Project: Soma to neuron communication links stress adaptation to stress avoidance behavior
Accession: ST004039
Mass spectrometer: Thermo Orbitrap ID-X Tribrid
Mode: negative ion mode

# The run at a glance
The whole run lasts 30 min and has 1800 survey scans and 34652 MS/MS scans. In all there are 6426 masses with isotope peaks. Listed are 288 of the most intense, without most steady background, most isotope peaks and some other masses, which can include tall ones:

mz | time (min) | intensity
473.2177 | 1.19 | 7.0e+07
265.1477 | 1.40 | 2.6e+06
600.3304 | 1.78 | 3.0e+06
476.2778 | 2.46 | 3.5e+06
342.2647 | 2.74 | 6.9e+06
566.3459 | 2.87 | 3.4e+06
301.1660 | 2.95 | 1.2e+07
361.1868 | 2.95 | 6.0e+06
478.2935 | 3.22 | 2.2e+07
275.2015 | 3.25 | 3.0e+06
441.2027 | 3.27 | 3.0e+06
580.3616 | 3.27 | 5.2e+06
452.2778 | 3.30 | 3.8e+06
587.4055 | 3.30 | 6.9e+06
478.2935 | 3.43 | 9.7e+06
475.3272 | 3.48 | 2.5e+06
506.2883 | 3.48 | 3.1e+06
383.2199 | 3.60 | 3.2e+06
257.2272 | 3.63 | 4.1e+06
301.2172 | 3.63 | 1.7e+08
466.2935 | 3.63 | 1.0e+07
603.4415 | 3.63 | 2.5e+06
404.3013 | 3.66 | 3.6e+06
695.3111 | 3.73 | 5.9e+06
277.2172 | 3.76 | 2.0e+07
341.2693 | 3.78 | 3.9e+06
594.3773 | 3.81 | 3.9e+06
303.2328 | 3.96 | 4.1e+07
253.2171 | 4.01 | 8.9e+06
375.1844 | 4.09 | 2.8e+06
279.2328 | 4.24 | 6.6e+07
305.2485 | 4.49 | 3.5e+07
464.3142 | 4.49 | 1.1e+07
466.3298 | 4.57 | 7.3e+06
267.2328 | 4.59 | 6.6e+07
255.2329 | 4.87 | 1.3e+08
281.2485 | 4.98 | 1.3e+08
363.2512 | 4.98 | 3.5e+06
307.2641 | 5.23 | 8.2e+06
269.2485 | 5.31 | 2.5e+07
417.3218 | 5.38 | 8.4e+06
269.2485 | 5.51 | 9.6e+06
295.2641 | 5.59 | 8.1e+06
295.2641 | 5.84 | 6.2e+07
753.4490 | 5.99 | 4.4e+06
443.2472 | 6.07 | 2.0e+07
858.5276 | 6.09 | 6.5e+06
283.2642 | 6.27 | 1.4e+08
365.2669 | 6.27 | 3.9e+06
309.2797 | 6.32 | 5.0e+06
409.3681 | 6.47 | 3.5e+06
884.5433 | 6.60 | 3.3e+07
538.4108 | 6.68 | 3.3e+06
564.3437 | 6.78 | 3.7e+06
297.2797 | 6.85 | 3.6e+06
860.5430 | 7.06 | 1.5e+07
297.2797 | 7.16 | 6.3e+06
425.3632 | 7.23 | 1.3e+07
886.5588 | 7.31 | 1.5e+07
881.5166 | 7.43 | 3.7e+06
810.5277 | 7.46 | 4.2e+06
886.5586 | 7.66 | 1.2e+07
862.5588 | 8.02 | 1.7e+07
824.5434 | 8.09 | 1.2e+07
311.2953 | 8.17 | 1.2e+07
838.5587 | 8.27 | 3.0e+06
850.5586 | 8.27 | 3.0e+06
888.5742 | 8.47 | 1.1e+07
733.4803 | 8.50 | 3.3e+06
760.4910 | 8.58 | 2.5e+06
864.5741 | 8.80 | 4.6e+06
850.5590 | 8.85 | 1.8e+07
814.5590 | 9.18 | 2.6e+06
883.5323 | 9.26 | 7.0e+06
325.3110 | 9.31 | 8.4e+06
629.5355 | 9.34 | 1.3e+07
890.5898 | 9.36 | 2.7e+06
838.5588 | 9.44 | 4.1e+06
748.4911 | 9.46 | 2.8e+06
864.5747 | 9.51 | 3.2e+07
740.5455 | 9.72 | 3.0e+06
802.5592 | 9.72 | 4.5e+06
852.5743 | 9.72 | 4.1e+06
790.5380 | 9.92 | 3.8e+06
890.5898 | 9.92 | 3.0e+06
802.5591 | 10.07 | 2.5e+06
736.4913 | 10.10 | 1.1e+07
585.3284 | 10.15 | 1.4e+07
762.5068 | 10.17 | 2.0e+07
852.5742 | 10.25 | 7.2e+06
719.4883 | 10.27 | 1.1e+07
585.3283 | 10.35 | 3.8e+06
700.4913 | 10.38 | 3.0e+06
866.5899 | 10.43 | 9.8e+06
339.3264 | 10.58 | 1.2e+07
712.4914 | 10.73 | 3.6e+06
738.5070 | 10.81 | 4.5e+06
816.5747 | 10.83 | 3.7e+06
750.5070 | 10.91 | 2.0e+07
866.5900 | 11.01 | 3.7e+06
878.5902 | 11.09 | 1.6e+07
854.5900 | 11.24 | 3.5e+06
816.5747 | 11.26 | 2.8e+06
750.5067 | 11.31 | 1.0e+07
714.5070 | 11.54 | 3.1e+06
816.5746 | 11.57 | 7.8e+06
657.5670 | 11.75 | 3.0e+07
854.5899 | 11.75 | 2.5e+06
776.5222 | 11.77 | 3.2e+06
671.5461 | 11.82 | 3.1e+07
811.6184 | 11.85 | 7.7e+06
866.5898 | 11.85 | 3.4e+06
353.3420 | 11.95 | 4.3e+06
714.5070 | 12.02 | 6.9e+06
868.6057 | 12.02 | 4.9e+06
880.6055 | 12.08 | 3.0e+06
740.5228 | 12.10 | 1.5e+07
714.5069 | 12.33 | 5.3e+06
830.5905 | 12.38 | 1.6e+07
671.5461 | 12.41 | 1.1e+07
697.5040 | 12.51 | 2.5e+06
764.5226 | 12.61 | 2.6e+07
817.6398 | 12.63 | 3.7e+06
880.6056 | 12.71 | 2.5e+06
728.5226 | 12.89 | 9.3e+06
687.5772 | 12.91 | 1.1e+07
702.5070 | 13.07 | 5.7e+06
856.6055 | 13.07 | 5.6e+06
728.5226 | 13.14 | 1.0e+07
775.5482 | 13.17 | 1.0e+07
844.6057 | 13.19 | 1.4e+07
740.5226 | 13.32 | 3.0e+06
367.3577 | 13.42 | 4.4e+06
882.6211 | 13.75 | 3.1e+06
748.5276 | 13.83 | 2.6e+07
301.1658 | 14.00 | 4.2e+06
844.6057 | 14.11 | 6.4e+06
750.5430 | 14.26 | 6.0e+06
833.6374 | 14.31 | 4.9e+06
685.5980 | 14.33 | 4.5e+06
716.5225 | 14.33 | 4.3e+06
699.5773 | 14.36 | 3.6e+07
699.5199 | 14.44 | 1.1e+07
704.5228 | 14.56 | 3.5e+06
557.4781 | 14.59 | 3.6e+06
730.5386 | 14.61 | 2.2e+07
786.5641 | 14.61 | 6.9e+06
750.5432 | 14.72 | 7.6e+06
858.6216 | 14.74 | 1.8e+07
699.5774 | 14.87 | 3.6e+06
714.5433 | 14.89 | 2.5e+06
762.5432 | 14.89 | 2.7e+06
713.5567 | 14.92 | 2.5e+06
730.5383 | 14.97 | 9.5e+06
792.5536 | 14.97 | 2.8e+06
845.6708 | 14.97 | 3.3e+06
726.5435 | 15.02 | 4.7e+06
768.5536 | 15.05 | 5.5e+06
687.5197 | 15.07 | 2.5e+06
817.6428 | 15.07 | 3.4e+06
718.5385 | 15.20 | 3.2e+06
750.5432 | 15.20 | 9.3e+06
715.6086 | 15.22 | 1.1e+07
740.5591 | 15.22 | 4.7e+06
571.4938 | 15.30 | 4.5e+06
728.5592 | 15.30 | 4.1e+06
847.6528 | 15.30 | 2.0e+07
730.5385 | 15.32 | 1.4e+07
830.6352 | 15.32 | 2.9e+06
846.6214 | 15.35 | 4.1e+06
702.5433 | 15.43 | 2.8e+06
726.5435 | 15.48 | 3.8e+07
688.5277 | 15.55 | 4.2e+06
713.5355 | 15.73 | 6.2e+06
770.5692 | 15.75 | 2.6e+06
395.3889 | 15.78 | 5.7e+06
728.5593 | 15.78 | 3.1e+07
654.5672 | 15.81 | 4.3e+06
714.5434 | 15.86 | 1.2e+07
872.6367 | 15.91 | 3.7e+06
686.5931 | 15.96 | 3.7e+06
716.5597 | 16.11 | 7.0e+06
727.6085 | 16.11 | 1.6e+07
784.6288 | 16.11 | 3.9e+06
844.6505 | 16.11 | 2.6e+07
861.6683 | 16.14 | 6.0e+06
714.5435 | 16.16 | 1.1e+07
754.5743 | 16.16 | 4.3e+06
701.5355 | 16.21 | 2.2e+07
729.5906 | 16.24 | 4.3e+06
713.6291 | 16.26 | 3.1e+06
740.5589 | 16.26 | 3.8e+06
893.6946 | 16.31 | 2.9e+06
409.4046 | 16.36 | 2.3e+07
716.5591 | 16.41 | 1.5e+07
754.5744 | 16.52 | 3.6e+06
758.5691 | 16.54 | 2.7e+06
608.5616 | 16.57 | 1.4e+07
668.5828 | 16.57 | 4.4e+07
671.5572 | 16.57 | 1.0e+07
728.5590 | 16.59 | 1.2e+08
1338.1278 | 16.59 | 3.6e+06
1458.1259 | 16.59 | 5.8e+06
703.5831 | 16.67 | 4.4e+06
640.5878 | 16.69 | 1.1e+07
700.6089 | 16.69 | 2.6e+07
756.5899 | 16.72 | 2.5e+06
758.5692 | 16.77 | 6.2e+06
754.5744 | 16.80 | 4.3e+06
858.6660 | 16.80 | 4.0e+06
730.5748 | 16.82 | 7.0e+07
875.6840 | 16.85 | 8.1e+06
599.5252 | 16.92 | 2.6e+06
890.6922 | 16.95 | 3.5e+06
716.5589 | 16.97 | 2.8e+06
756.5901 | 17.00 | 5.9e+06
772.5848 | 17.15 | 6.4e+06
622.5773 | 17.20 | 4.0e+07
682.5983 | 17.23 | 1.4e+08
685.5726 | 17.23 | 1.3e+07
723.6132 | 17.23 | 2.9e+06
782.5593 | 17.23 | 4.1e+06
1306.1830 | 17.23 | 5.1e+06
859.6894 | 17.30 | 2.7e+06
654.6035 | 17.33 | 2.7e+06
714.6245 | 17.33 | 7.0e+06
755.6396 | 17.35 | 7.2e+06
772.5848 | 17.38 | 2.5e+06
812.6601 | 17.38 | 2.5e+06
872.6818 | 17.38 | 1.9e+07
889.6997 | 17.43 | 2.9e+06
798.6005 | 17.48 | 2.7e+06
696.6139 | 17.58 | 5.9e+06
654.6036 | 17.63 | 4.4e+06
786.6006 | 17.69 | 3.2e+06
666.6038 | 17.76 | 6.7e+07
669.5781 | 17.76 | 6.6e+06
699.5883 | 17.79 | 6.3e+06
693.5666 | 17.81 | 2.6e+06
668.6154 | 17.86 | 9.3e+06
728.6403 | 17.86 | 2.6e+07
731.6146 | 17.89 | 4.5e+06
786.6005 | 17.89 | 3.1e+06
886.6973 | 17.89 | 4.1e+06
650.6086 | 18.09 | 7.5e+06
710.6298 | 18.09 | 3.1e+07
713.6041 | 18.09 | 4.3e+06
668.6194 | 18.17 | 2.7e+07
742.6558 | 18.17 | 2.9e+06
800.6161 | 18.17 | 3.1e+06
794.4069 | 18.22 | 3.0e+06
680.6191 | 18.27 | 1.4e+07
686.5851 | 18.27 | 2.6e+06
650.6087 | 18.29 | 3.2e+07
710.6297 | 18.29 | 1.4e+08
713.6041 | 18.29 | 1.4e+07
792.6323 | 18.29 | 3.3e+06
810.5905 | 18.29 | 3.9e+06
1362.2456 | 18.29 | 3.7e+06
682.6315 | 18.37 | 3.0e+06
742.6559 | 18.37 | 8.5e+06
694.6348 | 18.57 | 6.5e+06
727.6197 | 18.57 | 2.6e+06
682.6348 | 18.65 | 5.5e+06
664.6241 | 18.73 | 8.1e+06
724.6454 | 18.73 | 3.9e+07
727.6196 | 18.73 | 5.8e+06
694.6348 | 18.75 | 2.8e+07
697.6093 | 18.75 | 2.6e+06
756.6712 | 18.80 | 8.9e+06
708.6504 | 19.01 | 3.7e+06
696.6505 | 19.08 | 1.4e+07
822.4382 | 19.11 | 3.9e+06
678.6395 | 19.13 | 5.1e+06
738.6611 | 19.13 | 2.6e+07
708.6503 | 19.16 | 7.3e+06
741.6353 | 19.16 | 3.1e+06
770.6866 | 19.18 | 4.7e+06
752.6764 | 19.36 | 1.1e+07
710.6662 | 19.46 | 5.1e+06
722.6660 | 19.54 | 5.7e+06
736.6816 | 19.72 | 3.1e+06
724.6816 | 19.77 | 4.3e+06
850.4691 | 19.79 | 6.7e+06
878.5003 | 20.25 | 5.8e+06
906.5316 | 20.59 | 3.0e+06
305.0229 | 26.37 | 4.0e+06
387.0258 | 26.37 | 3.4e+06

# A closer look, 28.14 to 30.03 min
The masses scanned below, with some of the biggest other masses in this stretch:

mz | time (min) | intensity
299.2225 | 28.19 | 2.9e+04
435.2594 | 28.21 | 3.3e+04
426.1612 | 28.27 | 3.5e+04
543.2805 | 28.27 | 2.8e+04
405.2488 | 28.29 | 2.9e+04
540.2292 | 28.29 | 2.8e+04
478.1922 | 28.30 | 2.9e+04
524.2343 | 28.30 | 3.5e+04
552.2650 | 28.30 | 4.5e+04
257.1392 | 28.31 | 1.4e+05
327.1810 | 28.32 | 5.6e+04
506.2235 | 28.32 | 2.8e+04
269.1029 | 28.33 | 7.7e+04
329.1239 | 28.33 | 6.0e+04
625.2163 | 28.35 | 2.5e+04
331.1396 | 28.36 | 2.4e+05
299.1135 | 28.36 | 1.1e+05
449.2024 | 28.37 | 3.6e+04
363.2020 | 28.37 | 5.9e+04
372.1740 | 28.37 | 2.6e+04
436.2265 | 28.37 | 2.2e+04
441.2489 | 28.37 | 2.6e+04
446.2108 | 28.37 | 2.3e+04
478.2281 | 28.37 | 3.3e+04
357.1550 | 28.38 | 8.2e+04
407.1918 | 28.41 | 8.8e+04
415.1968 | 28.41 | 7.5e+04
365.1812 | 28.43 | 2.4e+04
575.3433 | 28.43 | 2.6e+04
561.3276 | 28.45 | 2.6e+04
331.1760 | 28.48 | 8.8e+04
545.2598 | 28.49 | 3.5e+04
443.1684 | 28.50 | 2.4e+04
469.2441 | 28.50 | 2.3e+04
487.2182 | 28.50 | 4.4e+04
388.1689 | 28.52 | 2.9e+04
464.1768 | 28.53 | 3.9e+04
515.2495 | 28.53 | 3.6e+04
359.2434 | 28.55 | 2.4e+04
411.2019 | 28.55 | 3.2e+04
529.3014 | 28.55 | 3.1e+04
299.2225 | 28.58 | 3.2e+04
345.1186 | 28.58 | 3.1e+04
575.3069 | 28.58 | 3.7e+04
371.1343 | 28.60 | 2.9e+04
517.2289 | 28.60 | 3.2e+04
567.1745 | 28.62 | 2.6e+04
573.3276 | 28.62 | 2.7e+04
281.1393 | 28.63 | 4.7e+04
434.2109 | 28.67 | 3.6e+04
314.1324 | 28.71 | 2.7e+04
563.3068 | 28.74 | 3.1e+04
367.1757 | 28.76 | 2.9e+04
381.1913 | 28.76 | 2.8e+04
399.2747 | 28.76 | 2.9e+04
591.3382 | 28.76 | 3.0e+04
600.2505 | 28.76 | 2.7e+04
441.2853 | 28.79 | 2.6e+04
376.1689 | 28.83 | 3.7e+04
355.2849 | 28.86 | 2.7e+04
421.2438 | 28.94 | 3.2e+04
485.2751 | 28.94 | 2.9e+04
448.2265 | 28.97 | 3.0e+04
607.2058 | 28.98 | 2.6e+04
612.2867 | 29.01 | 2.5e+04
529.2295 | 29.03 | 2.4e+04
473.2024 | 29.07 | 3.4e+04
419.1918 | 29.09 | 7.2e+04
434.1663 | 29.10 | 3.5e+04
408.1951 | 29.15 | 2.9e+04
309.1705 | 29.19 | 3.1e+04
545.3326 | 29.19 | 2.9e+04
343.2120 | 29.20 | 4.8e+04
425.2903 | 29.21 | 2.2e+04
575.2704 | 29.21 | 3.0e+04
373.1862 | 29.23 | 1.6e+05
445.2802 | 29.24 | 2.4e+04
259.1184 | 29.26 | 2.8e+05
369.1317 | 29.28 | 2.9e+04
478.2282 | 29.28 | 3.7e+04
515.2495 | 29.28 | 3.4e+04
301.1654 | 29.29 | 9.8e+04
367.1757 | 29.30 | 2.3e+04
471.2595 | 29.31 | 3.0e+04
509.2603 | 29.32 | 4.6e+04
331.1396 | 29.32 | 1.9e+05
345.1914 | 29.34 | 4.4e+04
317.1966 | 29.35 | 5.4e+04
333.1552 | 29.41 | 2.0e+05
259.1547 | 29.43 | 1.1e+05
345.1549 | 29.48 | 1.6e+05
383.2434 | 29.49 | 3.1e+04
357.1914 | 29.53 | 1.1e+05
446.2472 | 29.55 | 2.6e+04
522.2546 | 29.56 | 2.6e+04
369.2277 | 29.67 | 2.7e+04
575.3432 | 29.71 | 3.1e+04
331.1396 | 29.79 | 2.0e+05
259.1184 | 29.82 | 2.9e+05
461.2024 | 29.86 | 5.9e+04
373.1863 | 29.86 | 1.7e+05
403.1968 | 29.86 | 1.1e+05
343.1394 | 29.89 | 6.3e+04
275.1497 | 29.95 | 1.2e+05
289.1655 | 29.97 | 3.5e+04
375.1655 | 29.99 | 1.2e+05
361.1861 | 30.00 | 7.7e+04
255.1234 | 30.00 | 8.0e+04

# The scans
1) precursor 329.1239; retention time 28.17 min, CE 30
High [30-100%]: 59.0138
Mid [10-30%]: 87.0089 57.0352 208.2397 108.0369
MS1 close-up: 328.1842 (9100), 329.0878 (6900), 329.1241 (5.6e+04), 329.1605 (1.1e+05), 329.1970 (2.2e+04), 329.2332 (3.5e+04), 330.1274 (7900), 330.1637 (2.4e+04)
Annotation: Composition C15H21O8-; not identified further.

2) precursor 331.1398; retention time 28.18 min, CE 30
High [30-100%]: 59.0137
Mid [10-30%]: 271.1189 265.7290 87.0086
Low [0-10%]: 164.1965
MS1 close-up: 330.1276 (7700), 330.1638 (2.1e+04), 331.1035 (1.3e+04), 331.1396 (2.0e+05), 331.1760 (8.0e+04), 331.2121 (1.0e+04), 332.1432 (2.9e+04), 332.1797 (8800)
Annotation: Composition C15H23O8-; not identified further.

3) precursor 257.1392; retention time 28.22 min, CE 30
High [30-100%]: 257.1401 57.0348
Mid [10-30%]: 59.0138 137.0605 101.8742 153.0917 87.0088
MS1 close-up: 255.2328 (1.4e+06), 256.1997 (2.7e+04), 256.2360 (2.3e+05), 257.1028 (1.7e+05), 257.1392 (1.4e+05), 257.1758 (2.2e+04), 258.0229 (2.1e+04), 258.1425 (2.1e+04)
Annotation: Assigned product ions: 59.0138 C2H3O2-, 57.0348 C3H5O-. Composition C13H21O5-; not identified further.

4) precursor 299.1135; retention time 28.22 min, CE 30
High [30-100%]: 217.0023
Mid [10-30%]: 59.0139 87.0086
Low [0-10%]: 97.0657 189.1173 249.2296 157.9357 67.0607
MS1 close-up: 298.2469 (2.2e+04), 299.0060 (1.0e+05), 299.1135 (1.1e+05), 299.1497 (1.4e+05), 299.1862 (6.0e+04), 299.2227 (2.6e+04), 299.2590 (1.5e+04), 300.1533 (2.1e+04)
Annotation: Unassigned. The spectrum may be mixed.

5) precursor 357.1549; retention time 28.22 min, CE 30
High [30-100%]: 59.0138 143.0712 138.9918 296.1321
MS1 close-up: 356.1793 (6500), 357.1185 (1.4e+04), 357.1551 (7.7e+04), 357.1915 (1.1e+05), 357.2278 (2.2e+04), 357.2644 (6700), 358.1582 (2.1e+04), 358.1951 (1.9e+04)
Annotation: Composition C17H25O8-; not identified further. A better scan would help confirm this. The spectrum may be mixed.

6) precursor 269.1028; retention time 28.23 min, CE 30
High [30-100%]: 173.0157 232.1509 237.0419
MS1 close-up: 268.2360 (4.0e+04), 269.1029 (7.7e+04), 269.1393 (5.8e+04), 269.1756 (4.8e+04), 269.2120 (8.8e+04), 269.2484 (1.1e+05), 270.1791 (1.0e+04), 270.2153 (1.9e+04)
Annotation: Ion formula probably C13H17O6-. A better scan would help confirm this. The spectrum may be mixed.

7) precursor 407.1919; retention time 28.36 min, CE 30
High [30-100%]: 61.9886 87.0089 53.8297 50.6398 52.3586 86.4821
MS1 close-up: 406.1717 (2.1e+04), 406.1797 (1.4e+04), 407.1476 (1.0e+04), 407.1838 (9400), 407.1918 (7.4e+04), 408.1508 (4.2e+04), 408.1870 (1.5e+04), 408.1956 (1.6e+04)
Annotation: Ion formula probably C18H31O10-. A better scan would help confirm this. Some main peaks are unassigned, so the spectrum may be mixed.

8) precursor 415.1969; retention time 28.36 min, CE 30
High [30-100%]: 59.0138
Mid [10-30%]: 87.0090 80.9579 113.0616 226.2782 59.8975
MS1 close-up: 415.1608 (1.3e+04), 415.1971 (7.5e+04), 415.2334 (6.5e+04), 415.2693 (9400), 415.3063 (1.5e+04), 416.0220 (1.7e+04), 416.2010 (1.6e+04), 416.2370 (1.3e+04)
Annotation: Composition C20H31O9-; not identified further. A better scan would help confirm this. The spectrum may be mixed.

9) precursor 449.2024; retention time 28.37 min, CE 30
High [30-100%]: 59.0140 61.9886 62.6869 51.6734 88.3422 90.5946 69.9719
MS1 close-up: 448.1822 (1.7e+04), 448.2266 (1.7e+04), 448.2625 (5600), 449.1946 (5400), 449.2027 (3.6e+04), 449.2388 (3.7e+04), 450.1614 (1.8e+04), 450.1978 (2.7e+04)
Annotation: Ion formula probably C20H33O11-. This ion alone may not settle the call. Some main peaks are unassigned, so the spectrum may be mixed. The spectrum may be mixed.

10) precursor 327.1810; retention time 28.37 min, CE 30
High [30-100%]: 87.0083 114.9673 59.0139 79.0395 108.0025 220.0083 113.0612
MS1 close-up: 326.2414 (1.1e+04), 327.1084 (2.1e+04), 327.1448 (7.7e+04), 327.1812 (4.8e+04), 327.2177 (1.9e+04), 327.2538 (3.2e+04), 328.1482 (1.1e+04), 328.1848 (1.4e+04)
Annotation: Fragments: 87.0083 C3H3O3-, 59.0139 C2H3O2-. Ion formula probably C17H27O6-. The spectrum may be mixed.

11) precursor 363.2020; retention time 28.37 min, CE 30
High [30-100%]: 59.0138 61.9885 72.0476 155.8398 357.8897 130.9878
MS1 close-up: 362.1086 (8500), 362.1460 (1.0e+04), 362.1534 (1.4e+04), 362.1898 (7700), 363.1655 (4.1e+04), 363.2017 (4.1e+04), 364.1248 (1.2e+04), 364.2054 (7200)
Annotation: Ion formula probably C17H31O8-. A better scan would help confirm this. Some main peaks are unassigned, so the spectrum may be mixed. The spectrum may be mixed.

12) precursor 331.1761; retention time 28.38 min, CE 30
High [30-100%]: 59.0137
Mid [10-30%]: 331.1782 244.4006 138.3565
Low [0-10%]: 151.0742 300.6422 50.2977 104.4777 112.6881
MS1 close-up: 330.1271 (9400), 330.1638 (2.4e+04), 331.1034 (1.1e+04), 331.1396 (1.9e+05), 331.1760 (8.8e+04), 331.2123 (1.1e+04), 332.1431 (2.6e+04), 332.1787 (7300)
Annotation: Composition C16H27O7-; not identified further. A better scan would help confirm this. The spectrum may be mixed.

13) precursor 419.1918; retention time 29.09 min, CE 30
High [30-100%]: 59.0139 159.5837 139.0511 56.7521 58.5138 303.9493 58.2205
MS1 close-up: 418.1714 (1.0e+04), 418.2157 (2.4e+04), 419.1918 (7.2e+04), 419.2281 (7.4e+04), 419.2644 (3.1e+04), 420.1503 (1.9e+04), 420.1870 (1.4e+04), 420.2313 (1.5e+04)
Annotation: Ion formula probably C19H31O10-. A better scan would help confirm this. Some main peaks are unassigned, so the spectrum may be mixed. The spectrum may be mixed.

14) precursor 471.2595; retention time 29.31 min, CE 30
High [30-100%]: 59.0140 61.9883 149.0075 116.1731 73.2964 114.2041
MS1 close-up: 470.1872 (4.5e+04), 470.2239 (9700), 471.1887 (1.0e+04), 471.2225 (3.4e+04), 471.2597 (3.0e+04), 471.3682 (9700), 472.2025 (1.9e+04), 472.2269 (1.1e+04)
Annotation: Ion formula probably C24H39O9-. This ion alone may not settle the call. Some main peaks are unassigned, so the spectrum may be mixed. The spectrum may be mixed.

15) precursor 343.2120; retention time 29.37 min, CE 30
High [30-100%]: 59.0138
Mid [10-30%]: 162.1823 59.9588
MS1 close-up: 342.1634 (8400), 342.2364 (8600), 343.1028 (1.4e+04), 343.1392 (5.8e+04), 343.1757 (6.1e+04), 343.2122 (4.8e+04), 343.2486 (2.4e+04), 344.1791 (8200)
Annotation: Composition C18H31O6-; not identified further.

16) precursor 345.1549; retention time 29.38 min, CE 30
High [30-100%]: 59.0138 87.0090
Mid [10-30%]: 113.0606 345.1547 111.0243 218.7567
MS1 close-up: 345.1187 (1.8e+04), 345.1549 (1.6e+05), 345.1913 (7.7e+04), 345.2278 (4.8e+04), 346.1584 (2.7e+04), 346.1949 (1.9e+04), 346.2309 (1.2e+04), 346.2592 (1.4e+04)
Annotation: Peaks explained: 113.0606 C6H9O2-, 87.0090 C3H3O3-, 59.0138 C2H3O2-. Composition C16H25O8-; not identified further.

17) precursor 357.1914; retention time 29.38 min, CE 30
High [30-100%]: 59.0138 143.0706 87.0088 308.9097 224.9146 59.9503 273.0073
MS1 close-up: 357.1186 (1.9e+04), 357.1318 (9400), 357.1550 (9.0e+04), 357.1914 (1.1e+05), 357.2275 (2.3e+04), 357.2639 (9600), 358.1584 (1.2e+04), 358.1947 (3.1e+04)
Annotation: Fragment formulas: 143.0706 C7H11O3-, 87.0088 C3H3O3-, 59.0138 C2H3O2-. Composition C18H29O7-; not identified further.

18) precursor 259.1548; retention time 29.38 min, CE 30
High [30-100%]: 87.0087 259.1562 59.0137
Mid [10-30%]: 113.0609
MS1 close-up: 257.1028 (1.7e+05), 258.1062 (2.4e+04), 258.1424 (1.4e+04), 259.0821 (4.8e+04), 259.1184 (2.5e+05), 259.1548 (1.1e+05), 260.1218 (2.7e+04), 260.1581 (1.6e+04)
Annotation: Peaks explained: 87.0087 C3H3O3-, 59.0137 C2H3O2-. Composition C13H23O5-; not identified further.

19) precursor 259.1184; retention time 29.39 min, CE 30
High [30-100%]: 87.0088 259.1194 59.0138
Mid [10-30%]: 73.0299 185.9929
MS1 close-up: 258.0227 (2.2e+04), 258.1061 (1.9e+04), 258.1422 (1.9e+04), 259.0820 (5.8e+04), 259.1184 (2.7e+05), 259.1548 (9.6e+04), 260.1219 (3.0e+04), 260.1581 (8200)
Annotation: Fragment formulas: 87.0088 C3H3O3-, 73.0299 C3H5O2-, 59.0138 C2H3O2-. Composition C12H19O6-; not identified further.

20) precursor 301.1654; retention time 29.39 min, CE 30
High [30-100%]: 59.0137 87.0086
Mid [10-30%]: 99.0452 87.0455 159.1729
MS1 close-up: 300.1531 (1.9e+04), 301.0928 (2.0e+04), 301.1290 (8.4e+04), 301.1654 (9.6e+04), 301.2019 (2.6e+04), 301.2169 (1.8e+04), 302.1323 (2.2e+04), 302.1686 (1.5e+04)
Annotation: Assigned product ions: 99.0452 C5H7O2-, 87.0086 C3H3O3-, 59.0137 C2H3O2-. Composition C15H25O6-; not identified further.

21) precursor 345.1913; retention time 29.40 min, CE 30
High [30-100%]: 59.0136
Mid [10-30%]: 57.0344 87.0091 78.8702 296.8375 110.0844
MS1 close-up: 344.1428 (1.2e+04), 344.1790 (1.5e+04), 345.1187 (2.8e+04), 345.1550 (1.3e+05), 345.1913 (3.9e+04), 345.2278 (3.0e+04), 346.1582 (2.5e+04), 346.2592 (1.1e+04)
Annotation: Assigned product ions: 59.0136 C2H3O2-, 57.0344 C3H5O-. Composition C17H29O7-; not identified further.

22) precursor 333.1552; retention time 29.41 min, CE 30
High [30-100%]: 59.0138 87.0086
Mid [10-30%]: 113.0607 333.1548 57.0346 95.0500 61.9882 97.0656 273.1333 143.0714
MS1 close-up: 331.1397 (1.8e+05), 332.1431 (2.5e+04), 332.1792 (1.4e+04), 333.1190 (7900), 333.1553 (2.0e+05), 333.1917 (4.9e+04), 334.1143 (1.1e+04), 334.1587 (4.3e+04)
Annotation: Peaks explained: 113.0607 C6H9O2-, 97.0656 C6H9O-, 95.0500 C6H7O-, 87.0086 C3H3O3-, 59.0138 C2H3O2-, 57.0346 C3H5O-. Composition C15H25O8-; not identified further.

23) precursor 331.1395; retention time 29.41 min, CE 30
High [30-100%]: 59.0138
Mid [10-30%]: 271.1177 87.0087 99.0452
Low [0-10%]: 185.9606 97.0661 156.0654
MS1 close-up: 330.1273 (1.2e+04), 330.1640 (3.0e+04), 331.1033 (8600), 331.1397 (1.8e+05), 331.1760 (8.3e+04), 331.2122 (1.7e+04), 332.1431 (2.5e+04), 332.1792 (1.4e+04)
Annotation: Assigned ions: 271.1177 C13H19O6-, 87.0087 C3H3O3-, 59.0138 C2H3O2-. Composition C15H23O8-; not identified further.

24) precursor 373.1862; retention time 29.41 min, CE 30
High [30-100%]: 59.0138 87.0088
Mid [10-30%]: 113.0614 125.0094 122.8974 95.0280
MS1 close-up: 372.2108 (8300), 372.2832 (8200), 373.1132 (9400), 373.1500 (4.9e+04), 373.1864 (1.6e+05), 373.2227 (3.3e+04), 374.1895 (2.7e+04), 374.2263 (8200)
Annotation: Assigned ions: 113.0614 C6H9O2-, 87.0088 C3H3O3-, 59.0138 C2H3O2-. Composition C18H29O8-; not identified further.

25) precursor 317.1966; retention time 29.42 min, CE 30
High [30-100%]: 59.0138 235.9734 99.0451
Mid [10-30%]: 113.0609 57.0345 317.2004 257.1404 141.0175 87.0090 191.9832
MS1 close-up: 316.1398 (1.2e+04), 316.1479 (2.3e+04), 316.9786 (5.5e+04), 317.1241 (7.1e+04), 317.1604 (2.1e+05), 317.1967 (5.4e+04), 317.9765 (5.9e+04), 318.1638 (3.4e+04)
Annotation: Assigned ions: 113.0609 C6H9O2-, 99.0451 C5H7O2-, 59.0138 C2H3O2-. Composition C16H29O6-; not identified further.

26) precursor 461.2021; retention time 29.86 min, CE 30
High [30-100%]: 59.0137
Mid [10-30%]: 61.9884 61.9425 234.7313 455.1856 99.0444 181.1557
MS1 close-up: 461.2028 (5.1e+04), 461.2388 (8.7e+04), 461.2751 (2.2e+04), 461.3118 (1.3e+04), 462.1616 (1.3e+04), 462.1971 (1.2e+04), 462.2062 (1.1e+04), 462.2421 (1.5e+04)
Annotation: Ion formula probably C21H33O11-. A better scan would help confirm this. The spectrum may be mixed.

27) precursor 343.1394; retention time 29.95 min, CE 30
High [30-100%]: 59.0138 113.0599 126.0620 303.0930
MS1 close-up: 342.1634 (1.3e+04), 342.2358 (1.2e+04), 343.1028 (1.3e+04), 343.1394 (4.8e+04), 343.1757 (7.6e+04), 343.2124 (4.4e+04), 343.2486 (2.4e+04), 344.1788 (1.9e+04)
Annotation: Assigned product ions: 113.0599 C6H9O2-, 59.0138 C2H3O2-. Composition C16H23O8-; not identified further.

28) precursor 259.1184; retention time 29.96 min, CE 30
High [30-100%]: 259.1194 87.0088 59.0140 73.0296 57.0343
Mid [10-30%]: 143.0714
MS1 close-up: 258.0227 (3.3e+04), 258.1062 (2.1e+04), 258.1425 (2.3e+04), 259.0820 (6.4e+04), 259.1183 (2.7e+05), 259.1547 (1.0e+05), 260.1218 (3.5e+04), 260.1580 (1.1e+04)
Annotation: Fragment formulas: 143.0714 C7H11O3-, 87.0088 C3H3O3-, 73.0296 C3H5O2-, 59.0140 C2H3O2-, 57.0343 C3H5O-. Composition C12H19O6-; not identified further.

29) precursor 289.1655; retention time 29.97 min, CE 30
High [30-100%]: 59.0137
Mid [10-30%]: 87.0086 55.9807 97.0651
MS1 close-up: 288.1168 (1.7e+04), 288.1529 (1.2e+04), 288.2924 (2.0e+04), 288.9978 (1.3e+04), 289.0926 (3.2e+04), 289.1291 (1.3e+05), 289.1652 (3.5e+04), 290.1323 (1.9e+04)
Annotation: Fragments: 87.0086 C3H3O3-, 59.0137 C2H3O2-. Composition C14H25O6-; not identified further.

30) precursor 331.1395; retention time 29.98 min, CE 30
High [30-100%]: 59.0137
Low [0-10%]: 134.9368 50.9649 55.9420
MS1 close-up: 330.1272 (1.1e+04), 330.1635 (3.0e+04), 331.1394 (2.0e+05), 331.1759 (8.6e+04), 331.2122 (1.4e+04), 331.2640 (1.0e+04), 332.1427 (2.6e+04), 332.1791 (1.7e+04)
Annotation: Composition C15H23O8-; not identified further.

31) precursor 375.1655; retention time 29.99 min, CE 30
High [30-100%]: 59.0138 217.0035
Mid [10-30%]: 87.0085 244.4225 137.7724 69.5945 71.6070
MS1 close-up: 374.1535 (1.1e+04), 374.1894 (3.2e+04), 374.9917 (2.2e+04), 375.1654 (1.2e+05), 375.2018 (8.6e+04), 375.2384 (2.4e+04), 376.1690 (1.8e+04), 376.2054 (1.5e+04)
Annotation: Peaks explained: 87.0085 C3H3O3-, 59.0138 C2H3O2-. Ion formula probably C17H27O9-. The spectrum may be mixed.

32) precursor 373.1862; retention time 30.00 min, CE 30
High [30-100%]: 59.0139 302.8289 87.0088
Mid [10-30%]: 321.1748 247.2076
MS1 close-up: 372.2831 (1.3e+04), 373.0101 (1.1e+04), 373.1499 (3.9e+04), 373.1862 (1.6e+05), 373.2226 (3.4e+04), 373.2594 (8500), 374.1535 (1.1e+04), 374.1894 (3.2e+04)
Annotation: Composition C18H29O8-; not identified further.

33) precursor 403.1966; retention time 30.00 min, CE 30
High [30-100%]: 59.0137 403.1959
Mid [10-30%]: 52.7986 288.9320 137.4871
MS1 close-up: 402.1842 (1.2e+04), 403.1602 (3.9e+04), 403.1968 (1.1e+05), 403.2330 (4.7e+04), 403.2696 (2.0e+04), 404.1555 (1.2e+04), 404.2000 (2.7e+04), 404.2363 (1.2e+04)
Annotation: Ion formula probably C19H31O9-. A better scan would help confirm this.

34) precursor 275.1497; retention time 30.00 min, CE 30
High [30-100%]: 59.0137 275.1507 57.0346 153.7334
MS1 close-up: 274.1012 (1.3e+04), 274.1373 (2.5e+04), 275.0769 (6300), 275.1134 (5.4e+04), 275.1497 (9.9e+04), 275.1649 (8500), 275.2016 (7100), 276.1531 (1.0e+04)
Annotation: Peaks explained: 59.0137 C2H3O2-, 57.0346 C3H5O-. Composition C13H23O6-; not identified further.

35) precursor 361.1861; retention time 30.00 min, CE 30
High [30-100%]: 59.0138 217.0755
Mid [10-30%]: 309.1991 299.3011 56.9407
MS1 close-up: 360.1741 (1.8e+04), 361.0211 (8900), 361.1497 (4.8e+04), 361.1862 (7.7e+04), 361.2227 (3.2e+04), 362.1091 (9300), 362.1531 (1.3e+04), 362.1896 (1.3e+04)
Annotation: Composition C17H29O8-; not identified further. Some main peaks are unassigned, so the spectrum may be mixed. The spectrum may be mixed.

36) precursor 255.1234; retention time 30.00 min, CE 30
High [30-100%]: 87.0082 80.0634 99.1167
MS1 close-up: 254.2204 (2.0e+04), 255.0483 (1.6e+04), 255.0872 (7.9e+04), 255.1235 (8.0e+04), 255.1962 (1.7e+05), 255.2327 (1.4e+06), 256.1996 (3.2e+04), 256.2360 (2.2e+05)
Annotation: Composition C13H19O5-; not identified further.

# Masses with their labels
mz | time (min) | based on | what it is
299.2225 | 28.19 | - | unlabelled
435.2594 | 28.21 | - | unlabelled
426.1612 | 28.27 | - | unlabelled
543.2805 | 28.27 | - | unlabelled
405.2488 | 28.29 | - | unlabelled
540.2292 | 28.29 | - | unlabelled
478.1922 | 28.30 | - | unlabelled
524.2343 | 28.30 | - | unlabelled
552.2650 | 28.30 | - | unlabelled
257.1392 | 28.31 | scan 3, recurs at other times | C13H21O5- (perhaps background, or a peak's tail)
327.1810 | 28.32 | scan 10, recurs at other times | tentatively C17H27O6- (the spectrum may be mixed) (perhaps background, or a peak's tail)
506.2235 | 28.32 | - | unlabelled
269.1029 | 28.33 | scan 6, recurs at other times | tentatively C13H17O6- (the spectrum may be mixed) (perhaps background, or a peak's tail)
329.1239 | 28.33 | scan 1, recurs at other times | C15H21O8- (perhaps background, or a peak's tail)
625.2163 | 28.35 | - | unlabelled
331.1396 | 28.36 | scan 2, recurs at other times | C15H23O8- (perhaps background, or a peak's tail)
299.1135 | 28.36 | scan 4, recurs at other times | unlabelled (perhaps background, or a peak's tail)
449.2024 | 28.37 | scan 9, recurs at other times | tentatively C20H33O11- (the spectrum may be mixed) (perhaps background, or a peak's tail)
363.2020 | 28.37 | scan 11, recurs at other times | tentatively C17H31O8- (the spectrum may be mixed) (perhaps background, or a peak's tail)
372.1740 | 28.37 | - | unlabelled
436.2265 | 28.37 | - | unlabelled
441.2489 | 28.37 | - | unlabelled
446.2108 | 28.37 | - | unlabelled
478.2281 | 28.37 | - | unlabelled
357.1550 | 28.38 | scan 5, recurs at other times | probably C17H25O8- (the spectrum may be mixed) (perhaps background, or a peak's tail)
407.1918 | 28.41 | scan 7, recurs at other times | tentatively C18H31O10- (the spectrum may be mixed) (perhaps background, or a peak's tail)
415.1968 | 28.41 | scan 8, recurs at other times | probably C20H31O9- (the spectrum may be mixed) (perhaps background, or a peak's tail)
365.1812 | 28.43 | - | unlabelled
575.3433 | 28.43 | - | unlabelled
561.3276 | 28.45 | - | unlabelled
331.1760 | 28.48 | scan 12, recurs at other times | probably C16H27O7- (the spectrum may be mixed) (perhaps background, or a peak's tail)
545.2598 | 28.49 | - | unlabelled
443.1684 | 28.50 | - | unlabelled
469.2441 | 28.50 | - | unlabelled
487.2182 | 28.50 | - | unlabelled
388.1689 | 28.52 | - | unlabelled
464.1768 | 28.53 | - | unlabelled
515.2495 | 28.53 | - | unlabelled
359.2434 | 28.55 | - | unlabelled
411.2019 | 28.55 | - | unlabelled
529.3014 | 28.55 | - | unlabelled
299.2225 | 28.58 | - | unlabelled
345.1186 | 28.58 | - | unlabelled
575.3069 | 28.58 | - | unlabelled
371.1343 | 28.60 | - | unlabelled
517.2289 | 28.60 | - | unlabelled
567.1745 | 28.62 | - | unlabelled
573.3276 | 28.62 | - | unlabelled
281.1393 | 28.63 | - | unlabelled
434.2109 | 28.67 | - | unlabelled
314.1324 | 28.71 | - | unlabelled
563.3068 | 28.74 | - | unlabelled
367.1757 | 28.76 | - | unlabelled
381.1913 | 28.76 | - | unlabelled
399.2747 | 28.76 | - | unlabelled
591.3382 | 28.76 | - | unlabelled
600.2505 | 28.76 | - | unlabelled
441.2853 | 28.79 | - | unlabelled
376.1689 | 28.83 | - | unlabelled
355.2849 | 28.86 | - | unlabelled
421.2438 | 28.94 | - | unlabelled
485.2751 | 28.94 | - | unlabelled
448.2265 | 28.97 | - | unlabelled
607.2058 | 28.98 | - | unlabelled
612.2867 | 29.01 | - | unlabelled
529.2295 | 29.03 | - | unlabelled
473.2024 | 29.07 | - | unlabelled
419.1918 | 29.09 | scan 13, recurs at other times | tentatively C19H31O10- (the spectrum may be mixed) (perhaps background, or a peak's tail)
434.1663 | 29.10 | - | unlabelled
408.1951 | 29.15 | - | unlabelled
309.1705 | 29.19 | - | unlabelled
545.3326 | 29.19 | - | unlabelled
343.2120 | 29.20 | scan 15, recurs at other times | C18H31O6- (perhaps background, or a peak's tail)
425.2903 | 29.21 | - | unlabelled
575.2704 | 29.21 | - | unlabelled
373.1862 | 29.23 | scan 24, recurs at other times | C18H29O8- (perhaps background, or a peak's tail)
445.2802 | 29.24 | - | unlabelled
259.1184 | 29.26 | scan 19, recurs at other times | C12H19O6- (perhaps background, or a peak's tail)
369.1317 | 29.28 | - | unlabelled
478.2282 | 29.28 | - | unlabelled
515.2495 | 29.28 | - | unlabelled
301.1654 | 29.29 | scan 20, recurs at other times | C15H25O6- (perhaps background, or a peak's tail)
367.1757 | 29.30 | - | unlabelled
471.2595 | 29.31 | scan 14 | tentatively C24H39O9- (the spectrum may be mixed)
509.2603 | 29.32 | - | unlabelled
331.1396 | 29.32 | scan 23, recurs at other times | C15H23O8- (perhaps background, or a peak's tail)
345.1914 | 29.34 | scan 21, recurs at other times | C17H29O7- (perhaps background, or a peak's tail)
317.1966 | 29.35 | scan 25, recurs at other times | C16H29O6- (perhaps background, or a peak's tail)
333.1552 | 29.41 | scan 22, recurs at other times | C15H25O8- (perhaps background, or a peak's tail)
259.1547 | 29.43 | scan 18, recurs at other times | C13H23O5- (perhaps background, or a peak's tail)
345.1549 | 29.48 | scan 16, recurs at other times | C16H25O8- (perhaps background, or a peak's tail)
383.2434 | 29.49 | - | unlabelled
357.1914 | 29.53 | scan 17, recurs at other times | C18H29O7- (perhaps background, or a peak's tail)
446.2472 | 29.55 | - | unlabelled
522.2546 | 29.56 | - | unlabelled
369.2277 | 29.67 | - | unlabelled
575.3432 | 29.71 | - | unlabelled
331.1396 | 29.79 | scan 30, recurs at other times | C15H23O8- (perhaps background, or a peak's tail)
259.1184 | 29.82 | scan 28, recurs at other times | C12H19O6- (perhaps background, or a peak's tail)
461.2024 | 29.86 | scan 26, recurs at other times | tentatively C21H33O11- (the spectrum may be mixed) (perhaps background, or a peak's tail)
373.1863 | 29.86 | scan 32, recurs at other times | C18H29O8- (perhaps background, or a peak's tail)
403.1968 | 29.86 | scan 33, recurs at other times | tentatively C19H31O9- (perhaps background, or a peak's tail)
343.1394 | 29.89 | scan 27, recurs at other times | C16H23O8- (perhaps background, or a peak's tail)
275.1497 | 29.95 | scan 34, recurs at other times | C13H23O6- (perhaps background, or a peak's tail)
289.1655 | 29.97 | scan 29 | C14H25O6-
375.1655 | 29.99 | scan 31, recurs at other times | tentatively C17H27O9- (the spectrum may be mixed) (perhaps background, or a peak's tail)
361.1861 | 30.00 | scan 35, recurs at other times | probably C17H29O8- (the spectrum may be mixed) (perhaps background, or a peak's tail)
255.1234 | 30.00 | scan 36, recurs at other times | C13H19O5- (perhaps background, or a peak's tail)